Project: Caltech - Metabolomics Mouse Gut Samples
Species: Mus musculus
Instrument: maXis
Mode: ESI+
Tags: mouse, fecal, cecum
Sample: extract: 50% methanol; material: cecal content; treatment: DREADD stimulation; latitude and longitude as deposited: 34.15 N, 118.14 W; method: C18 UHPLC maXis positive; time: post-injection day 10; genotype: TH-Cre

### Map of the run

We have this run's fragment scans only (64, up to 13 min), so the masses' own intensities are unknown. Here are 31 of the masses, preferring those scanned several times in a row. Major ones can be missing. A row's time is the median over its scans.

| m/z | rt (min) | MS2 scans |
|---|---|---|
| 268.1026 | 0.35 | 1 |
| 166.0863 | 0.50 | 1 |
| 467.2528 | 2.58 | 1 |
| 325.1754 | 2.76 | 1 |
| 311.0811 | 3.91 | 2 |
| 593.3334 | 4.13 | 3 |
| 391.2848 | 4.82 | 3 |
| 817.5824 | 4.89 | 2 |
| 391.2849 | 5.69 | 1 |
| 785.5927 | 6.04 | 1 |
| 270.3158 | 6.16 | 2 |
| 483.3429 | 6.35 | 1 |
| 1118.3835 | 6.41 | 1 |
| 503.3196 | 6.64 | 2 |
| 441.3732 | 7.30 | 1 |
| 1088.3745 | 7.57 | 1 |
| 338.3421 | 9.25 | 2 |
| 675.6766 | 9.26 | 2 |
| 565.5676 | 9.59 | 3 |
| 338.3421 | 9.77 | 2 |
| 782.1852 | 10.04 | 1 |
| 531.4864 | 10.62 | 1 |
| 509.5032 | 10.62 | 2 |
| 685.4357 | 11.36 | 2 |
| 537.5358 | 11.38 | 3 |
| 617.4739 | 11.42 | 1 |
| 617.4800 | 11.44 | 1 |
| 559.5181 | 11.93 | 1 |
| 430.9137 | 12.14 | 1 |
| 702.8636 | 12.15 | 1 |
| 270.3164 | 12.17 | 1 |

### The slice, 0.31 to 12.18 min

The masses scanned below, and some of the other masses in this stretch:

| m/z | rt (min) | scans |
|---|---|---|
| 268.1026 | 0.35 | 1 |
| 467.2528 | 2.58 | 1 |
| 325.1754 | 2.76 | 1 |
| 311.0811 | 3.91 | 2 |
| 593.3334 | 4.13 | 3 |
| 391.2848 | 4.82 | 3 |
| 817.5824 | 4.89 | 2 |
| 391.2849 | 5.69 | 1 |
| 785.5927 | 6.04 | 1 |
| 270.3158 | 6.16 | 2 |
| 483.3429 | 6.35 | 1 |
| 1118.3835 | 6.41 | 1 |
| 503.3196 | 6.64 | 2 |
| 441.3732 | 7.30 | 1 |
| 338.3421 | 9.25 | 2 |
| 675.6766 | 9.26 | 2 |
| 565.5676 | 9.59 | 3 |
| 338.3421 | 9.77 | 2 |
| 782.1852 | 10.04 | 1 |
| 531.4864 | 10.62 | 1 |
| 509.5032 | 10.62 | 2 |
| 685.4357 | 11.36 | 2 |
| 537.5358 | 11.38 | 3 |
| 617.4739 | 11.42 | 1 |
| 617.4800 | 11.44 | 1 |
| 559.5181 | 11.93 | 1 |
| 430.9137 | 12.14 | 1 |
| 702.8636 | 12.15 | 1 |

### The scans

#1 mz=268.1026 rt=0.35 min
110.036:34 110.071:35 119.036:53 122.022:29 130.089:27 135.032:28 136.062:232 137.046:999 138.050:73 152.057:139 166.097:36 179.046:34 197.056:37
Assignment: Fragment formulas: 152.057 C5H6N5O+, 137.046 C5H5N4O+, 136.062 C5H6N5+. Tentatively Adenosine, Nc1ncnc2c1ncn2C1OC(CO)C(O)C1O (C10H13N5O4, [M+H]+). Class: Purine nucleosides.
Ranked candidates for C10H13N5O4 [M+H]+: Adenosine, Nc1ncnc2c1ncn2C1OC(CO)C(O)C1O: 0.63; 2'-Deoxyguanosine, N=c1nc(O)c2ncn(C3CC(O)C(CO)O3)c2[nH]1: 0.03; other: 0.34

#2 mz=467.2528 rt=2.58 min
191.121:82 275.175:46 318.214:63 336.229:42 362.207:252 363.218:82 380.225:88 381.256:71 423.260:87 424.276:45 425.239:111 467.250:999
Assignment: Ion C22H35N4O7+, likely [M+H]+ of C22H34N4O7; structure open. This scan alone may not settle the call.
Ranked candidates for C22H34N4O7 [M+H]+: CC(=O)NC(CCCCN=c1ccn(CCCCC(NC(C)=O)C(=O)O)c(C)c1O)C(=O)O: 0.10; other: 0.90

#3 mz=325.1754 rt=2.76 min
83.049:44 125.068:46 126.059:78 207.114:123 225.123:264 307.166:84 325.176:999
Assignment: Ion C16H25N2O5+, likely [M+H]+ of C16H24N2O5; structure open. This scan alone may not settle the call.
Ranked candidates for C16H24N2O5 [M+H]+: Z-DAP(BOC)-OL, CC(C)(C)OC(=O)NCC(CO)NC(=O)OCc1ccccc1: 0.09; CC(C)(C)OC(=O)NC(CO)CNC(=O)OCc1ccccc1: 0.06; other: 0.85

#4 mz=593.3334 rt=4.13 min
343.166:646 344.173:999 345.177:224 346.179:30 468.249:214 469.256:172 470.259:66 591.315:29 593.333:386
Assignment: Fragments: 468.249 C26H34N3O5+, 343.166 C19H23N2O4+. Ion C33H45N4O6+, likely [M+H]+ of C33H44N4O6; structure open.
Ranked candidates for C33H44N4O6 [M+H]+: CCC1=C(C)C(Cc2[nH]c(C=C3N=C(CC4NC(=O)C(C)C4CC)C(C)=C3CCC(=O)O)c(CCC(=O)O)c2C)NC1=O (in silico): 0.16; other: 0.84

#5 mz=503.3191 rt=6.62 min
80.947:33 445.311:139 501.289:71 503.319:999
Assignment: Ion C24H48NaO9+, likely [M+Na]+ of C24H48O9; structure open. This scan alone may not settle the call.
Ranked candidates for C24H48O9 [M+Na]+: CCCCCCCCCCOCCOCCOCCOCCOCCOCCOCC(=O)O: 0.33; other: 0.67

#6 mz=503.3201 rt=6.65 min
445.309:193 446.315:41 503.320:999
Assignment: Ion formula probably C24H48NaO9+. This scan alone may not settle the call.

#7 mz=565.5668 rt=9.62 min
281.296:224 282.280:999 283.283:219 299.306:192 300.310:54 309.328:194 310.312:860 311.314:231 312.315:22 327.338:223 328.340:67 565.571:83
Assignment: Fragments: 327.338 C20H43N2O+, 310.312 C20H40NO+, 282.280 C18H36NO+, 281.296 C18H37N2+. Likely N-[2-(hexadecanoylamino)ethyl]octadecanamide, CCCCCCCCCCCCCCCCCC(=O)NCCNC(=O)CCCCCCCCCCCCCCC or a close isomer (C36H72N2O2, [M+H]+).

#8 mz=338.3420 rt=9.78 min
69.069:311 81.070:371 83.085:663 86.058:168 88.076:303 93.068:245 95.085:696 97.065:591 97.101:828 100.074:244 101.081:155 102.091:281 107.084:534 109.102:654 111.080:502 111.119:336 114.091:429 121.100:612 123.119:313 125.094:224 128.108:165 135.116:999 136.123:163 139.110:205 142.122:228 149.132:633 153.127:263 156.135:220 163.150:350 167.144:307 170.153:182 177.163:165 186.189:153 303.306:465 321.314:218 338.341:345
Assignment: Assigned product ions: 109.102 C8H13+, 97.101 C7H13+, 95.085 C7H11+, 83.085 C6H11+. The ion is C22H44NO+. Class: Fatty Acyls.

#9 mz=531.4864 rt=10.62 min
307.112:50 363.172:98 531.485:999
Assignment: The ion is C32H64N2NaO2+. Another ion of the same compound would help confirm this.

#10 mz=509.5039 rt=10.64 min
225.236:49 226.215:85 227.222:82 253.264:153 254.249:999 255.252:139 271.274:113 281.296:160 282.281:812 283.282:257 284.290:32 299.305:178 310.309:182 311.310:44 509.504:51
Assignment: Fragments: 310.309 C20H40NO+, 299.305 C18H39N2O+, 282.281 C18H36NO+, 281.296 C18H37N2+, 254.249 C16H32NO+, 253.264 C16H33N2+. Tentatively N-[2-(tetradecanoylamino)ethyl]hexadecanamide, CCCCCCCCCCCCCCCC(=O)NCCNC(=O)CCCCCCCCCCCCC or a related isomer (C32H64N2O2, [M+H]+). Class: Fatty Acyls.

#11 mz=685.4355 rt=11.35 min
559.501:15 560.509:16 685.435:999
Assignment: The ion is C42H63NaO4P+. Another ion of the same compound would help confirm this.

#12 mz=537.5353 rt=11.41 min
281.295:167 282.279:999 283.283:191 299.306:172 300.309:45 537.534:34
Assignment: Assigned ions: 299.306 C18H39N2O+, 282.279 C18H36NO+, 281.295 C18H37N2+. Tentatively N-[2-(hexadecanoylamino)ethyl]hexadecanamide, CCCCCCCCCCCCCCCC(=O)NCCNC(=O)CCCCCCCCCCCCCCC or a related isomer (C34H68N2O2, [M+H]+). Class: Fatty Acyls.

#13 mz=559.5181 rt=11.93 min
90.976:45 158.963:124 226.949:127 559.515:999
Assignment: Likely inorganic or metal-containing ion. This scan alone may not settle the call.

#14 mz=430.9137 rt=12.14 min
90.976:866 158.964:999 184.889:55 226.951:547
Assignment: Likely salt cluster ion.

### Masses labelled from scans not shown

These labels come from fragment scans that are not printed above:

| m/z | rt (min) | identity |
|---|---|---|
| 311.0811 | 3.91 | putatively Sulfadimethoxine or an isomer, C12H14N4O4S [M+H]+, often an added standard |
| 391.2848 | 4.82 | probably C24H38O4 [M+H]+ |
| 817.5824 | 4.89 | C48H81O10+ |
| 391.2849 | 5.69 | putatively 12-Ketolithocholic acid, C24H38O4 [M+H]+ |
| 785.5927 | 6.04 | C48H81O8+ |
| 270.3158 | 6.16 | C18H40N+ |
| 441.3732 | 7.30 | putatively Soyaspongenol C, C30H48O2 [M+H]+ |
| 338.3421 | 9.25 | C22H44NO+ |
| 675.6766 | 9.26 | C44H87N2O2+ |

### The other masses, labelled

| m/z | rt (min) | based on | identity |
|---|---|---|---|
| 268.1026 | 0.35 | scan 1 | tentatively Adenosine, C10H13N5O4 [M+H]+ |
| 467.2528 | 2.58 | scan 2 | probably C22H34N4O7 [M+H]+ |
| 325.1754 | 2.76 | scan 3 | probably C16H24N2O5 [M+H]+ |
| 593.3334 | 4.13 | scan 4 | probably C33H44N4O6 [M+H]+ |
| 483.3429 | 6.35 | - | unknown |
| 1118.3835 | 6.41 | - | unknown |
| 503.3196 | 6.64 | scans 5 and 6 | probably C24H48O9 [M+Na]+ |
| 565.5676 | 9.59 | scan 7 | likely N-[2-(hexadecanoylamino)ethyl]octadecanamide or an isomer, C36H72N2O2 [M+H]+, usually a lab contaminant |
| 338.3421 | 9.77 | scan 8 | C22H44NO+ |
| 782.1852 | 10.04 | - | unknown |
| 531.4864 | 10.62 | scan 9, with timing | probably [M+Na]+ of the molecule that gives 509.5032 (C32H64N2O2), usually a lab contaminant |
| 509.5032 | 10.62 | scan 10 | tentatively N-[2-(tetradecanoylamino)ethyl]hexadecanamide or an isomer, C32H64N2O2 [M+H]+, usually a lab contaminant |
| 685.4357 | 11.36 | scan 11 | probably C42H63NaO4P+ |
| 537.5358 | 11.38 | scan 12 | tentatively N-[2-(hexadecanoylamino)ethyl]hexadecanamide or an isomer, C34H68N2O2 [M+H]+, usually a lab contaminant |
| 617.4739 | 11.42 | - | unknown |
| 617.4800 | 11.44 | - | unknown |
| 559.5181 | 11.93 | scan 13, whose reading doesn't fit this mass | unknown |
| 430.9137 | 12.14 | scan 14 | probably a salt cluster ion |
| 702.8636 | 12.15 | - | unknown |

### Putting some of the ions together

- At 10.62 min, 2 masses probably come from one molecule, tentatively N-[2-(tetradecanoylamino)ethyl]hexadecanamide or an isomer (C32H64N2O2), usually a lab contaminant: 509.5032 [M+H]+ and 531.4864 [M+Na]+.